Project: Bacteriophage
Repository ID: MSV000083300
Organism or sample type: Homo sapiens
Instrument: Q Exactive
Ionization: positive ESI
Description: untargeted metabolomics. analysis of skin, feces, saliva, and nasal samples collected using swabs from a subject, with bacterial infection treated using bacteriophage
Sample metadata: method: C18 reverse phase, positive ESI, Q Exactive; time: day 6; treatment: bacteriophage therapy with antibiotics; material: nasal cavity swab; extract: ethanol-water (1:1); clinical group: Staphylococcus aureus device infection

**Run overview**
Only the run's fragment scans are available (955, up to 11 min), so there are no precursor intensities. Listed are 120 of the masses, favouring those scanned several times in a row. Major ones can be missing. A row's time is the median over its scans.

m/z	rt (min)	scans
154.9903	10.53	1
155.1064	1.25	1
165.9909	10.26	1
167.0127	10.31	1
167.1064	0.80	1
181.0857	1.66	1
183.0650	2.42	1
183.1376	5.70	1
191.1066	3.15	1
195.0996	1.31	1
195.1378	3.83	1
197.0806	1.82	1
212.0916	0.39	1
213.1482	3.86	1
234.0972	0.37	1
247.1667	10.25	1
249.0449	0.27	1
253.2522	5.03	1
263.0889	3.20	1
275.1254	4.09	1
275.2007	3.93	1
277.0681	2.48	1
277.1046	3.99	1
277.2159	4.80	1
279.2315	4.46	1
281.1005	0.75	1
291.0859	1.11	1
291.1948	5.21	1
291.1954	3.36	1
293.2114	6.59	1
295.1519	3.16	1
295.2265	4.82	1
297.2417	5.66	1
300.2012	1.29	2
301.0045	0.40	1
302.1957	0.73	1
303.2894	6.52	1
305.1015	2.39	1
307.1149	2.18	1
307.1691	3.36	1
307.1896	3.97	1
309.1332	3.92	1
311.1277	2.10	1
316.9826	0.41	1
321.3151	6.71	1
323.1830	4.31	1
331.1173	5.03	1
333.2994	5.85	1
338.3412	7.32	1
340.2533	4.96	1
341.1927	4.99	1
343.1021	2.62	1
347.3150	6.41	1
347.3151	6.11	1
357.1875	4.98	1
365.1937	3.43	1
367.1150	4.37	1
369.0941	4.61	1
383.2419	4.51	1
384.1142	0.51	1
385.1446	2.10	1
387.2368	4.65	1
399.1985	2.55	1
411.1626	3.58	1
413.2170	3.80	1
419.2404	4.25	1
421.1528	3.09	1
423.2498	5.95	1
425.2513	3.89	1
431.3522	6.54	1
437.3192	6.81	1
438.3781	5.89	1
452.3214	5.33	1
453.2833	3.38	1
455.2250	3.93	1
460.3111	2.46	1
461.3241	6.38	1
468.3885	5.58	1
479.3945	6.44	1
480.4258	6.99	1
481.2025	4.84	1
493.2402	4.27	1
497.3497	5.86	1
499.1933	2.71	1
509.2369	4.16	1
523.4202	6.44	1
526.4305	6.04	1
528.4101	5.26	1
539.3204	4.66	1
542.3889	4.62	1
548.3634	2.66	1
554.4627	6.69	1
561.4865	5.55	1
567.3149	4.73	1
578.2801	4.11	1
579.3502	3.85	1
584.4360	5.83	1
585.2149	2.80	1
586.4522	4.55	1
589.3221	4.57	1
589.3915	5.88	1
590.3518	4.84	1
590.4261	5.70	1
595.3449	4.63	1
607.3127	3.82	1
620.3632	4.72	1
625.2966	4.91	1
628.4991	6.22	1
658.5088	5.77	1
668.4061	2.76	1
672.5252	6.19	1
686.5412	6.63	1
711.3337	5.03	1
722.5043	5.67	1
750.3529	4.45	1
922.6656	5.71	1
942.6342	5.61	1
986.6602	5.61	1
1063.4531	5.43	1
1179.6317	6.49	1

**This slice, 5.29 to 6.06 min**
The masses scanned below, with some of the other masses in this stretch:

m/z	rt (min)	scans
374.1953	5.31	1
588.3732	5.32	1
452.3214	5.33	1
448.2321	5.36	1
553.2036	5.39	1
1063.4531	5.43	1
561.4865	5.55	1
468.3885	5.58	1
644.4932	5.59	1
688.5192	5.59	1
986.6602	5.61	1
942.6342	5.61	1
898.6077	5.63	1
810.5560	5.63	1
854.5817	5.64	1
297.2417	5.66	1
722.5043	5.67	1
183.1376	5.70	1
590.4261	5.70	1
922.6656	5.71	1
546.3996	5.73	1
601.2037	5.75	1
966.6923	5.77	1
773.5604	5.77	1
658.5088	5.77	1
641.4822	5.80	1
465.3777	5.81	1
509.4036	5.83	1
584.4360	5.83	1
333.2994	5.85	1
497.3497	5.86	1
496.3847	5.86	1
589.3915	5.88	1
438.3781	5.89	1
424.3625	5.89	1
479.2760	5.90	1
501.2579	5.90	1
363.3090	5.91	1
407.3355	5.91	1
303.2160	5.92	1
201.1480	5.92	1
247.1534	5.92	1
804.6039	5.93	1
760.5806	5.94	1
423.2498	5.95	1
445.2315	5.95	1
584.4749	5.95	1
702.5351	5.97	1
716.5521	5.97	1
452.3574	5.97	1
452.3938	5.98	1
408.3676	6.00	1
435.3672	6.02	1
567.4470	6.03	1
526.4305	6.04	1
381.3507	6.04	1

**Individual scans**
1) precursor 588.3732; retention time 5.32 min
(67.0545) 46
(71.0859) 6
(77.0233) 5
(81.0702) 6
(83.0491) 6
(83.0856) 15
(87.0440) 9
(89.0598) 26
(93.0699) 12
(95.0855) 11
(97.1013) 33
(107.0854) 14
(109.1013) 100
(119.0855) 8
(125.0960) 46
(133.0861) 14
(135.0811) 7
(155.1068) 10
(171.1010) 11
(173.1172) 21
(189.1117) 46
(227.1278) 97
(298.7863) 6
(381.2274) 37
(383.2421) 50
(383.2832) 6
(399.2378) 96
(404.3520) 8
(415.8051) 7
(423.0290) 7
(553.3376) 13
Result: Best ion formula, uncertain: C30H54NO10+.
Peak assignments:
67.0545: C5H7+
71.0859: C5H11+
77.0233: C2H5O3+
81.0702: C6H9+
83.0491: C5H7O+
83.0856: C6H11+
87.0440: C4H7O2+
89.0598: C4H9O2+
93.0699: C7H9+
95.0855: C7H11+
97.1013: C7H13+
107.0854: C8H11+
109.1013: C8H13+
119.0855: C9H11+
125.0960: C8H13O+
133.0861: C6H13O3+
135.0811: C9H11O+
155.1068: C9H15O2+
171.1010: C9H15O3+
173.1172: C9H17O3+
189.1117: C9H17O4+
227.1278: C12H19O4+
381.2274: C21H33O6+
383.2421: C21H35O6+
399.2378: C21H35O7+
404.3520: C26H46NO2+
553.3376: C30H49O9+

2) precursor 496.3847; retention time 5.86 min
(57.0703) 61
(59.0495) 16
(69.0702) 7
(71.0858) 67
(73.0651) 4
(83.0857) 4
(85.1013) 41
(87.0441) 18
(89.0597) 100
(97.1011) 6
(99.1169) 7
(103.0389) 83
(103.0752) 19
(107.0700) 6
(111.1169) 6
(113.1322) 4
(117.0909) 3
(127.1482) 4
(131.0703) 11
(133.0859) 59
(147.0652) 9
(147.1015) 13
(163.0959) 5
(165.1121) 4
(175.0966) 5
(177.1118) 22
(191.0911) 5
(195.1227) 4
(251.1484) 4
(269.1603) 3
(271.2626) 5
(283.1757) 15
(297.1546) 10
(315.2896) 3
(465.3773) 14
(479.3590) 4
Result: [M+NH4]+ of C25H50O8; a weak lead is CCCCCCCCCCCCCOCCOCCOCCOCCOCCOCC(=O)O or something close to it. Estimated probability 0.60. Class: Carboxylic acids and derivatives.
Peak assignments:
57.0703: C4H9+
59.0495: C3H7O+
69.0702: C5H9+
71.0858: C5H11+
73.0651: C4H9O+
85.1013: C6H13+
87.0441: C4H7O2+
89.0597: C4H9O2+
97.1011: C7H13+
99.1169: C7H15+
103.0389: C4H7O3+
103.0752: C5H11O2+
107.0700: C4H11O3+
111.1169: C8H15+
131.0703: C6H11O3+
133.0859: C6H13O3+
147.0652: C6H11O4+
147.1015: C7H15O3+
163.0959: C7H15O4+
175.0966: C8H15O4+
177.1118: C8H17O4+
191.0911: C8H15O5+
251.1484: C11H23O6+
271.2626: C17H35O2+
283.1757: C12H27O7+
297.1546: C12H25O8+
479.3590: C25H51O8+

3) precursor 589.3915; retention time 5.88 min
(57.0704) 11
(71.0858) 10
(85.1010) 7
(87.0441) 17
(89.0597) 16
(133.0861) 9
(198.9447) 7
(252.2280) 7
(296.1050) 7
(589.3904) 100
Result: [M+Na]+ of C29H58O10; probably CCCCCCCCCCCCCOCCOCCOCCOCCOCCOCCOCCOCC(=O)O or a near isomer. Estimated probability 0.70.
Peak assignments:
57.0704: C4H9+
71.0858: C5H11+
85.1010: C6H13+
87.0441: C4H7O2+
89.0597: C4H9O2+
133.0861: C6H13O3+
589.3904: C29H58NaO10+ (precursor)

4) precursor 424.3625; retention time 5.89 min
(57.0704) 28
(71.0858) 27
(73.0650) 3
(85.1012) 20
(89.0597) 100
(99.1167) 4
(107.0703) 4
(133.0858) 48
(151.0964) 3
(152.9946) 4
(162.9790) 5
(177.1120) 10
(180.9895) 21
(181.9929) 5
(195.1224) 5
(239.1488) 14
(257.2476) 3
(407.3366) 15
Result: [M+NH4]+ of C22H46O6; a weak lead is Laureth-5, CCCCCCCCCCCCOCCOCCOCCOCCOCCO or something close to it. Estimated probability 0.69. Class: Organooxygen compounds.
Peak assignments:
57.0704: C4H9+
71.0858: C5H11+
85.1012: C6H13+
195.1224: C8H19O5+
239.1488: C10H23O6+
407.3366: C22H47O6+

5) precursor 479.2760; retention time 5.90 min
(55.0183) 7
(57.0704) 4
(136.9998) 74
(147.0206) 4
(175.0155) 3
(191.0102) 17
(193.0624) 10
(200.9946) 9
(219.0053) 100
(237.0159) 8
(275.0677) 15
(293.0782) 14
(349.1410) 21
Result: Tentative formulas, best first: C23H44O8P+, score 0.73; C28H40NaO5+, score 0.12. If right, neutral C23H43O8P, [M+H]+. Assuming C23H44O8P+: assigned product ions: 349.1410 C15H26O7P+, 293.0782 C11H18O7P+, 237.0159 C7H10O7P+, 219.0053 C7H8O6P+, 200.9946 C7H6O5P+, 193.0624 C7H14O4P+, 191.0102 C6H8O5P+, 147.0206 C5H8O3P+, 136.9998 C3H6O4P+, 57.0704 C4H9+, 55.0183 C3H3O+.

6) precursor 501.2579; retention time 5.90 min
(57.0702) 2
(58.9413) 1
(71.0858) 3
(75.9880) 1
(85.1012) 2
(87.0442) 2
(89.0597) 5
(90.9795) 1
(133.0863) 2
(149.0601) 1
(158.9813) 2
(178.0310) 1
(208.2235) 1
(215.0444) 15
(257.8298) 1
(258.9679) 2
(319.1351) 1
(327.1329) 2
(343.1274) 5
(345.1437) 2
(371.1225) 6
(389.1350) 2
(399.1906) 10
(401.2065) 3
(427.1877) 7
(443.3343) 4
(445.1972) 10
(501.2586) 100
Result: Small ions: 133.0863 C6H13O3+, 89.0597 C4H9O2+, 87.0442 C4H7O2+, 85.1012 C6H13+, 71.0858 C5H11+, 57.0702 C4H9+.

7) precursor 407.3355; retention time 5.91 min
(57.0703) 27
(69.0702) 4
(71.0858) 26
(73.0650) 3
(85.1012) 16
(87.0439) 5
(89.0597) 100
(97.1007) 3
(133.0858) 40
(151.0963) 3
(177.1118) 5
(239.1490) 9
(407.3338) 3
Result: Appears at about the same time as scan 4, and the two masses fit one molecule, C22H46O6, as [M+NH4]+ there and [M+H]+ here. Level 2: Laureth-5 | C22H46O6 | [M+H]+ | CCCCCCCCCCCCOCCOCCOCCOCCOCCO The spectrum does not place double bonds or branches.
Peak assignments:
57.0703: C4H9+
69.0702: C5H9+
71.0858: C5H11+
73.0650: C4H9O+
85.1012: C6H13+
87.0439: C4H7O2+
97.1007: C7H13+
151.0963: C6H15O4+
239.1490: C10H23O6+
407.3338: C22H47O6+ (precursor)

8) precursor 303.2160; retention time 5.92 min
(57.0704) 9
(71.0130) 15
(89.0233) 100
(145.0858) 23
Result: Tentatively dibutyl 2-butoxybutanedioate, CCCCOC(=O)CC(OCCCC)C(=O)OCCCC (C16H30O5, [M+H]+). Estimated probability 0.60.
Peak assignments:
57.0704: C4H9+
71.0130: C3H3O2+
89.0233: C3H5O3+
145.0858: C7H13O3+
Candidates for C16H30O5 [M+H]+, with the chance of each:
dibutyl 2-butoxybutanedioate, CCCCOC(=O)CC(OCCCC)C(=O)OCCCC (0.60)
bis(2-methylpropyl) 2-(2-methylpropoxy)butanedioate, CC(C)COC(=O)CC(OCC(C)C)C(=O)OCC(C)C (0.09)
none of these (0.31)

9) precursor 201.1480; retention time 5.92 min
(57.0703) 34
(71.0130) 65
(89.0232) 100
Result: Ion C11H21O3+, likely [M+H]+ of C11H20O3; structure open. Estimated probability 0.88.
Peak assignments:
57.0703: C4H9+
71.0130: C3H3O2+
89.0232: C3H5O3+
Candidates for C11H20O3 [M+H]+, with the chance of each:
octyl 3-oxopropanoate, CCCCCCCCOC(=O)CC=O (0.11)
butyl 3-butoxyprop-2-enoate, CCCCOC=CC(=O)OCCCC (0.09)
none of these (0.80)

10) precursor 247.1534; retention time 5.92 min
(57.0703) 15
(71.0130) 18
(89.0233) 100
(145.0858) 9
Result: Tentatively dibutyl (s)-malate, CCCCOC(=O)CC(O)C(=O)OCCCC (C12H22O5, [M+H]+). Estimated probability 0.65. Class: Hydroxy acids and derivatives.
Peak assignments:
57.0703: C4H9+
71.0130: C3H3O2+
89.0233: C3H5O3+
145.0858: C7H13O3+
Candidates for C12H22O5 [M+H]+, with the chance of each:
dibutyl (s)-malate, CCCCOC(=O)CC(O)C(=O)OCCCC (0.65)
none of these (0.35)

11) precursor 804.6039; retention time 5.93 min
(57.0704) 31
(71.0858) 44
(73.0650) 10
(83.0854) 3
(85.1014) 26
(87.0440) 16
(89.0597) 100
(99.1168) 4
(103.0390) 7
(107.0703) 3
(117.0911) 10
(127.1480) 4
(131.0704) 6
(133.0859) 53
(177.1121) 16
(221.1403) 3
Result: [M+NH4]+ of C40H82O14; a weak lead is CCCCCCCCCCCCCCOCCOCCOCCOCCOCCOCCOCCOCCOCCOCCOCCOCCOCCO or something close to it. Estimated probability 0.52. Class: Organooxygen compounds.
Peak assignments:
57.0704: C4H9+
71.0858: C5H11+
73.0650: C4H9O+
85.1014: C6H13+
87.0440: C4H7O2+
89.0597: C4H9O2+
99.1168: C7H15+
103.0390: C4H7O3+
117.0911: C6H13O2+
127.1480: C9H19+
131.0704: C6H11O3+
133.0859: C6H13O3+
177.1121: C8H17O4+

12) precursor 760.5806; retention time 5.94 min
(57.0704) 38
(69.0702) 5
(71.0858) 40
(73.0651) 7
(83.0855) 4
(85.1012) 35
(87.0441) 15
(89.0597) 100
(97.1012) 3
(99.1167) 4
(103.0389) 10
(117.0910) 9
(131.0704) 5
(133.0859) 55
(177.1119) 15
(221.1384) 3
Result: [M+NH4]+ of C38H78O13; a weak lead is CCCCCCCCCCCCCCOCCOCCOCCOCCOCCOCCOCCOCCOCCOCCOCCOCCO or something close to it. Estimated probability 0.53. Class: Organooxygen compounds.
Peak assignments:
57.0704: C4H9+
69.0702: C5H9+
71.0858: C5H11+
73.0651: C4H9O+
85.1012: C6H13+
87.0441: C4H7O2+
89.0597: C4H9O2+
103.0389: C4H7O3+
117.0910: C6H13O2+
131.0704: C6H11O3+
133.0859: C6H13O3+
177.1119: C8H17O4+

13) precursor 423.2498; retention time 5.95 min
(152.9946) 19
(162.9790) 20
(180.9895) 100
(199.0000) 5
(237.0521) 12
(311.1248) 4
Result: Tentatively dibutyl 2-dibutoxyphosphorylbutanedioate, CCCCOC(=O)CC(C(=O)OCCCC)P(=O)(OCCCC)OCCCC (C20H39O7P, [M+H]+). Estimated probability 0.63. Class: Organic phosphonic acids and derivatives.
Peak assignments:
152.9946: C3H6O5P+
162.9790: C4H4O5P+
180.9895: C4H6O6P+
199.0000: C4H8O7P+
237.0521: C8H14O6P+
Candidates for C20H39O7P [M+H]+, with the chance of each:
dibutyl 2-dibutoxyphosphorylbutanedioate, CCCCOC(=O)CC(C(=O)OCCCC)P(=O)(OCCCC)OCCCC (0.63)
none of these (0.37)

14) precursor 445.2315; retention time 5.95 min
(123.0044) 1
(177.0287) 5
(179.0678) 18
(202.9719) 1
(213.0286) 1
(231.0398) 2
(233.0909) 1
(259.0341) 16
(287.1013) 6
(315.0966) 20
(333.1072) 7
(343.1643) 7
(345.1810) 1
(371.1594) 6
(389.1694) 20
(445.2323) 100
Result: Appears at about the same time as scan 13, and together they fit one molecule, C20H39O7P, as [M+H]+ there and [M+Na]+ here. Tentatively dibutyl 2-dibutoxyphosphorylbutanedioate, CCCCOC(=O)CC(C(=O)OCCCC)P(=O)(OCCCC)OCCCC (C20H39O7P, [M+Na]+). Estimated probability 0.54. Class: Organic phosphonic acids and derivatives.
Peak assignments:
177.0287: C4H11NaO4P+
179.0678: C8H12NaO3+
213.0286: C7H11NaO4P+
231.0398: C7H13NaO5P+
233.0909: C8H19NaO4P+
259.0341: C8H13NaO6P+
287.1013: C11H21NaO5P+
315.0966: C12H21NaO6P+
333.1072: C12H23NaO7P+
343.1643: C15H29NaO5P+
345.1810: C15H31NaO5P+
371.1594: C16H29NaO6P+
389.1694: C16H31NaO7P+
445.2323: C20H39NaO7P+ (precursor)
Candidates for C20H39O7P [M+Na]+, with the chance of each:
dibutyl 2-dibutoxyphosphorylbutanedioate, CCCCOC(=O)CC(C(=O)OCCCC)P(=O)(OCCCC)OCCCC (0.54)
CC(C)COC(=O)CC(C(=O)OCC(C)C)P(=O)(OCC(C)C)OCC(C)C (in silico) (0.06)
none of these (0.40)

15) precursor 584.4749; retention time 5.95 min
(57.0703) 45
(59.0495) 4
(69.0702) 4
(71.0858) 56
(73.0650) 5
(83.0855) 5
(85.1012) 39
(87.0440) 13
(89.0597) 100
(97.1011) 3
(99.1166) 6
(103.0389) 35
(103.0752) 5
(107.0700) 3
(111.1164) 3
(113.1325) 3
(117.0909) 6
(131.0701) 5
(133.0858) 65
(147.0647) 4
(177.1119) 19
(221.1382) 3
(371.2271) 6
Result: [M+NH4]+ of C30H62O9; a weak lead is CCCCCCCCCCCCCCOCCOCCOCCOCCOCCOCCOCCOCCO or something close to it. Estimated probability 0.51. Class: Organooxygen compounds.
Peak assignments:
57.0703: C4H9+
59.0495: C3H7O+
71.0858: C5H11+
73.0650: C4H9O+
83.0855: C6H11+
85.1012: C6H13+
87.0440: C4H7O2+
89.0597: C4H9O2+
99.1166: C7H15+
103.0389: C4H7O3+
103.0752: C5H11O2+
117.0909: C6H13O2+
131.0701: C6H11O3+
133.0858: C6H13O3+
147.0647: C6H11O4+
177.1119: C8H17O4+
371.2271: C16H35O9+

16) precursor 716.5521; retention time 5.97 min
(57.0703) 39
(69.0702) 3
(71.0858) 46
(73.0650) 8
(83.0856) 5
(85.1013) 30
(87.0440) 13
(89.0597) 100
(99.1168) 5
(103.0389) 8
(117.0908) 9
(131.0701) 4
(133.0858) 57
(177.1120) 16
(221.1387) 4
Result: [M+NH4]+ of C36H74O12; a weak lead is CCCCCCCCCCCCCCOCCOCCOCCOCCOCCOCCOCCOCCOCCOCCOCCO or something close to it. Estimated probability 0.56.
Peak assignments:
57.0703: C4H9+
71.0858: C5H11+
73.0650: C4H9O+
83.0856: C6H11+
85.1013: C6H13+
87.0440: C4H7O2+
89.0597: C4H9O2+
99.1168: C7H15+
103.0389: C4H7O3+
117.0908: C6H13O2+
133.0858: C6H13O3+
177.1120: C8H17O4+

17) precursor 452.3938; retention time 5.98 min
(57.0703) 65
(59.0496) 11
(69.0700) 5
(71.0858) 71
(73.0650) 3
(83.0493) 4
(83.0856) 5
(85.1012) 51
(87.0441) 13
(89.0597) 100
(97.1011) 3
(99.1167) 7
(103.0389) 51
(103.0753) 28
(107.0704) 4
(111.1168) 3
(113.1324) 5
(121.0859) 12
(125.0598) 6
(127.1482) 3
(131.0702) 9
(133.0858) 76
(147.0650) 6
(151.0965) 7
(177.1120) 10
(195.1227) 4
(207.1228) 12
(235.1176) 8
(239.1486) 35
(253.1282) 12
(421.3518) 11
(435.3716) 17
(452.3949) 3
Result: [M+NH4]+ of C24H50O6; a weak lead is CCCCCCCCCCCCCCOCCOCCOCCOCCOCCO or something close to it. Estimated probability 0.55. Class: Organooxygen compounds.
Peak assignments:
57.0703: C4H9+
59.0496: C3H7O+
69.0700: C5H9+
71.0858: C5H11+
83.0856: C6H11+
85.1012: C6H13+
87.0441: C4H7O2+
99.1167: C7H15+
103.0389: C4H7O3+
103.0753: C5H11O2+
107.0704: C4H11O3+
113.1324: C8H17+
121.0859: C5H13O3+
125.0598: C7H9O2+
131.0702: C6H11O3+
147.0650: C6H11O4+
151.0965: C6H15O4+
195.1227: C8H19O5+
207.1228: C9H19O5+
239.1486: C10H23O6+
421.3518: C23H49O6+
452.3949: C24H54NO6+ (precursor)

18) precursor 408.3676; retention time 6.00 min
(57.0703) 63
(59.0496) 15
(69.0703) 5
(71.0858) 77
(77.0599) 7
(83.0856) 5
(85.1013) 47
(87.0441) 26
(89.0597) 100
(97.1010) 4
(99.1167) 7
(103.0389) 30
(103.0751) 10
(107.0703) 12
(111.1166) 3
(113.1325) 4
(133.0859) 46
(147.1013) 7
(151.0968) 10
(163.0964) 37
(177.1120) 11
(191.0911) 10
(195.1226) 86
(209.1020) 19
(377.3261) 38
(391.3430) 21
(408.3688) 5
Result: [M+NH4]+ of C22H46O5; a weak lead is 2-[2-[2-(2-tetradecoxyethoxy)ethoxy]ethoxy]ethanol, CCCCCCCCCCCCCCOCCOCCOCCOCCO or something close to it. Estimated probability 0.52. Class: Organooxygen compounds.
Peak assignments:
57.0703: C4H9+
59.0496: C3H7O+
69.0703: C5H9+
71.0858: C5H11+
77.0599: C3H9O2+
83.0856: C6H11+
85.1013: C6H13+
87.0441: C4H7O2+
99.1167: C7H15+
103.0389: C4H7O3+
103.0751: C5H11O2+
107.0703: C4H11O3+
113.1325: C8H17+
147.1013: C7H15O3+
151.0968: C6H15O4+
163.0964: C7H15O4+
195.1226: C8H19O5+
377.3261: C21H45O5+
408.3688: C22H50NO5+ (precursor)
Candidates for C22H46O5 [M+NH4]+, with the chance of each:
2-[2-[2-(2-tetradecoxyethoxy)ethoxy]ethoxy]ethanol, CCCCCCCCCCCCCCOCCOCCOCCOCCO (0.20)
none of these (0.80)

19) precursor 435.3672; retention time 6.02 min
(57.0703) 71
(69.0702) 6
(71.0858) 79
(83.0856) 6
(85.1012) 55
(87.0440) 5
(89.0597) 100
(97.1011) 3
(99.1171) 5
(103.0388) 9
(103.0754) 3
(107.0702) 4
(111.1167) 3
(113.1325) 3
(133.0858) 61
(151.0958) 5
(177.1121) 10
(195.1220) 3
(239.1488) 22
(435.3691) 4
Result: Appears at about the same time as scan 17, and the two masses fit one molecule, C24H50O6, as [M+NH4]+ there and [M+H]+ here. [M+H]+ of C24H50O6; a weak lead is CCCCCCCCCCCCCCOCCOCCOCCOCCOCCO or something close to it. Estimated probability 0.53. Class: Organooxygen compounds.
Peak assignments:
57.0703: C4H9+
69.0702: C5H9+
71.0858: C5H11+
83.0856: C6H11+
85.1012: C6H13+
87.0440: C4H7O2+
99.1171: C7H15+
103.0388: C4H7O3+
107.0702: C4H11O3+
151.0958: C6H15O4+
239.1488: C10H23O6+
435.3691: C24H51O6+ (precursor)

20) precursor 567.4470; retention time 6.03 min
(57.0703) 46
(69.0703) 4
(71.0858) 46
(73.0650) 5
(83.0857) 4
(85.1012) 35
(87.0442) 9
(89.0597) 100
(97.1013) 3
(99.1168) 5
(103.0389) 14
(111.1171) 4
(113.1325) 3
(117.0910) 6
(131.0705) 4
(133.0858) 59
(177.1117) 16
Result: Appears at about the same time as scan 15, and the two masses fit one molecule, C30H62O9, as [M+NH4]+ there and [M+H]+ here. [M+H]+ of C30H62O9; a weak lead is CCCCCCCCCCCCCCOCCOCCOCCOCCOCCOCCOCCOCCO or something close to it. Estimated probability 0.52. Class: Organooxygen compounds.
Peak assignments:
57.0703: C4H9+
71.0858: C5H11+
73.0650: C4H9O+
85.1012: C6H13+
87.0442: C4H7O2+
89.0597: C4H9O2+
99.1168: C7H15+
103.0389: C4H7O3+
111.1171: C8H15+
117.0910: C6H13O2+
133.0858: C6H13O3+
177.1117: C8H17O4+

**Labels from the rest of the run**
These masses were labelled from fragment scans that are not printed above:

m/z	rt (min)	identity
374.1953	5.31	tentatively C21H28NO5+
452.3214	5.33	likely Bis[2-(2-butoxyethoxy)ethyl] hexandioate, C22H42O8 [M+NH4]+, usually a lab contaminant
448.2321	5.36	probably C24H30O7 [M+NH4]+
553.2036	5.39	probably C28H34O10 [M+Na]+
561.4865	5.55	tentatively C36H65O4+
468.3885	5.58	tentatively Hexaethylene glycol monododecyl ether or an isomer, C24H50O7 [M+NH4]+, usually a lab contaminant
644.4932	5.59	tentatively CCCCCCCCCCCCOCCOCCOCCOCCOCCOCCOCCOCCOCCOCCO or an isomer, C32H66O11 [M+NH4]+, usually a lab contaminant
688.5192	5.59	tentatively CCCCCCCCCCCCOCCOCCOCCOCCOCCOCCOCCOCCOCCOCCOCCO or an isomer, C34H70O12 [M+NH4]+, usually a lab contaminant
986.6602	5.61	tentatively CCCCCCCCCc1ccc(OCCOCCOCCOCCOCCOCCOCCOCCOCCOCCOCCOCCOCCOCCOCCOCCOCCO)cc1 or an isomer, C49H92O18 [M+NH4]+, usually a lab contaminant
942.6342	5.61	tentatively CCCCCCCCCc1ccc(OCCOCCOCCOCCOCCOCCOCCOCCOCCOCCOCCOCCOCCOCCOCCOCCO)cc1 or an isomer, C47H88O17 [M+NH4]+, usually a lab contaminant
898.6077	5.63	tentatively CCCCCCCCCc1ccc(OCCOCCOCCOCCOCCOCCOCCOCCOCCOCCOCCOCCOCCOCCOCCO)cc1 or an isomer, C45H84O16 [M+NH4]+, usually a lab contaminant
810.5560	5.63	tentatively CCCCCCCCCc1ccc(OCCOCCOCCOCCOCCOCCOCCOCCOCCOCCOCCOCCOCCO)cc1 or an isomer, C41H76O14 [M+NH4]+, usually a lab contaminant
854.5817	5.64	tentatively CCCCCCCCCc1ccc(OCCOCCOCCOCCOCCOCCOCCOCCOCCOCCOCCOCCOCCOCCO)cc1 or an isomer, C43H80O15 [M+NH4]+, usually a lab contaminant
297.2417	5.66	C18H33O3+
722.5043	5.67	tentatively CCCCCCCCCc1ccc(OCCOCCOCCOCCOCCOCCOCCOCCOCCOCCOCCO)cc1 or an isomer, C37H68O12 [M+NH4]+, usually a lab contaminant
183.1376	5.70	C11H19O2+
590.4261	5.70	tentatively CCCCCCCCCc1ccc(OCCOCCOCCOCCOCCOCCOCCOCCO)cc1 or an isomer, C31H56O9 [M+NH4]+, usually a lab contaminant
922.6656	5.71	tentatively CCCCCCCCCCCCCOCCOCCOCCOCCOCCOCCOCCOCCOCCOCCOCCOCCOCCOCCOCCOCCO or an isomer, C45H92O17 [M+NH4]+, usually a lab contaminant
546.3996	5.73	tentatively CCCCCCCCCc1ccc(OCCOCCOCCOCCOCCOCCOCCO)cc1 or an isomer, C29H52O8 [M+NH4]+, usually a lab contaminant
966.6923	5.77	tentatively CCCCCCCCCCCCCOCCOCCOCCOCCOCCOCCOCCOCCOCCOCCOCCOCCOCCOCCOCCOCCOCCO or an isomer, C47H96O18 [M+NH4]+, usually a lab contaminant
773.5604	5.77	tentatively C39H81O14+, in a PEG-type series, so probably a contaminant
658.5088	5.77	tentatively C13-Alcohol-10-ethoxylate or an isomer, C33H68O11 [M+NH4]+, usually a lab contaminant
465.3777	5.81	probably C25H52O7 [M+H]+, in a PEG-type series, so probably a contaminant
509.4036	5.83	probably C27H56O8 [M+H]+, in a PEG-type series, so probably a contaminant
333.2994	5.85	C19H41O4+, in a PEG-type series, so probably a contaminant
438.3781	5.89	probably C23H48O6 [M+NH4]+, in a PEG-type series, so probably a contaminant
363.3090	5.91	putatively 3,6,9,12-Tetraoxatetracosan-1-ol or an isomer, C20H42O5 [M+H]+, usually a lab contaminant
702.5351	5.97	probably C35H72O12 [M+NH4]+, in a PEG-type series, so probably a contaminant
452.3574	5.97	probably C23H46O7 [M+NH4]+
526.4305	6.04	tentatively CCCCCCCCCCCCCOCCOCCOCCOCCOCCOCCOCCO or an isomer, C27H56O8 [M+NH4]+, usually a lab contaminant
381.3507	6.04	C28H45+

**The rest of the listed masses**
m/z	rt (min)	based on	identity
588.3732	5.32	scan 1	tentatively C30H54NO10+
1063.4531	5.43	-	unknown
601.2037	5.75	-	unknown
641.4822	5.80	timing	probably [M+H]+ of the molecule that gives 658.5088 (tentatively C13-Alcohol-10-ethoxylate or an isomer), usually a lab contaminant
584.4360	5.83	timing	probably [M+NH4]+ of the molecule that gives 589.3915 (likely CCCCCCCCCCCCCOCCOCCOCCOCCOCCOCCOCCOCC(=O)O or an isomer), usually a lab contaminant
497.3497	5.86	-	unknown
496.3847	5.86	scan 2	tentatively CCCCCCCCCCCCCOCCOCCOCCOCCOCCOCC(=O)O or an isomer, C25H50O8 [M+NH4]+, usually a lab contaminant
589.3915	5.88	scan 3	likely CCCCCCCCCCCCCOCCOCCOCCOCCOCCOCCOCCOCC(=O)O or an isomer, C29H58O10 [M+Na]+, usually a lab contaminant
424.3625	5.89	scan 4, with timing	probably [M+NH4]+ of the molecule that gives 407.3355 (putatively Laureth-5 or an isomer), usually a lab contaminant
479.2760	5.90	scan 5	unknown
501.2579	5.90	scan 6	unknown
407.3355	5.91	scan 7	putatively Laureth-5 or an isomer, C22H46O6 [M+H]+, usually a lab contaminant
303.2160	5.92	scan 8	tentatively dibutyl 2-butoxybutanedioate, C16H30O5 [M+H]+, usually a lab contaminant
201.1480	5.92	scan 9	probably C11H20O3 [M+H]+
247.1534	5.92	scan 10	tentatively dibutyl (s)-malate, C12H22O5 [M+H]+, usually a lab contaminant
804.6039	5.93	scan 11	tentatively CCCCCCCCCCCCCCOCCOCCOCCOCCOCCOCCOCCOCCOCCOCCOCCOCCOCCO or an isomer, C40H82O14 [M+NH4]+, usually a lab contaminant
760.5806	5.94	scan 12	tentatively CCCCCCCCCCCCCCOCCOCCOCCOCCOCCOCCOCCOCCOCCOCCOCCOCCO or an isomer, C38H78O13 [M+NH4]+, usually a lab contaminant
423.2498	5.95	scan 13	tentatively dibutyl 2-dibutoxyphosphorylbutanedioate, C20H39O7P [M+H]+, usually a lab contaminant
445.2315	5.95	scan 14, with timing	probably [M+Na]+ of the molecule that gives 423.2498 (tentatively dibutyl 2-dibutoxyphosphorylbutanedioate), usually a lab contaminant
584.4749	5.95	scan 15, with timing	probably [M+NH4]+ of the molecule that gives 567.4470 (tentatively CCCCCCCCCCCCCCOCCOCCOCCOCCOCCOCCOCCOCCO or an isomer), usually a lab contaminant
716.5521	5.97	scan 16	tentatively CCCCCCCCCCCCCCOCCOCCOCCOCCOCCOCCOCCOCCOCCOCCOCCO or an isomer, C36H74O12 [M+NH4]+, usually a lab contaminant
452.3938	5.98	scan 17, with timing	probably [M+NH4]+ of the molecule that gives 435.3672 (tentatively CCCCCCCCCCCCCCOCCOCCOCCOCCOCCO or an isomer), usually a lab contaminant
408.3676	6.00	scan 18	tentatively 2-[2-[2-(2-tetradecoxyethoxy)ethoxy]ethoxy]ethanol or an isomer, C22H46O5 [M+NH4]+, usually a lab contaminant
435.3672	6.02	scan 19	tentatively CCCCCCCCCCCCCCOCCOCCOCCOCCOCCO or an isomer, C24H50O6 [M+H]+, usually a lab contaminant
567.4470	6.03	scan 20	tentatively CCCCCCCCCCCCCCOCCOCCOCCOCCOCCOCCOCCOCCO or an isomer, C30H62O9 [M+H]+, usually a lab contaminant

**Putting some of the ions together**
- At 5.77 min, 2 masses probably come from one molecule, tentatively C13-Alcohol-10-ethoxylate or an isomer (C33H68O11), usually a lab contaminant: 658.5088 [M+NH4]+ and 641.4822 [M+H]+.
- At 5.88 min, 2 masses probably come from one molecule, likely CCCCCCCCCCCCCOCCOCCOCCOCCOCCOCCOCCOCC(=O)O or an isomer (C29H58O10), usually a lab contaminant: 589.3915 [M+Na]+ and 584.4360 [M+NH4]+.
- At 5.91 min, 2 masses probably come from one molecule, putatively Laureth-5 or an isomer (C22H46O6), usually a lab contaminant: 407.3355 [M+H]+ and 424.3625 [M+NH4]+.
- At 5.95 min, 2 masses probably come from one molecule, tentatively dibutyl 2-dibutoxyphosphorylbutanedioate (C20H39O7P), usually a lab contaminant: 423.2498 [M+H]+ and 445.2315 [M+Na]+.
- At 6.02 min, 2 masses probably come from one molecule, tentatively CCCCCCCCCCCCCCOCCOCCOCCOCCOCCO or an isomer (C24H50O6), usually a lab contaminant: 435.3672 [M+H]+ and 452.3938 [M+NH4]+.
- At 6.03 min, 2 masses probably come from one molecule, tentatively CCCCCCCCCCCCCCOCCOCCOCCOCCOCCOCCOCCOCCO or an isomer (C30H62O9), usually a lab contaminant: 567.4470 [M+H]+ and 584.4749 [M+NH4]+.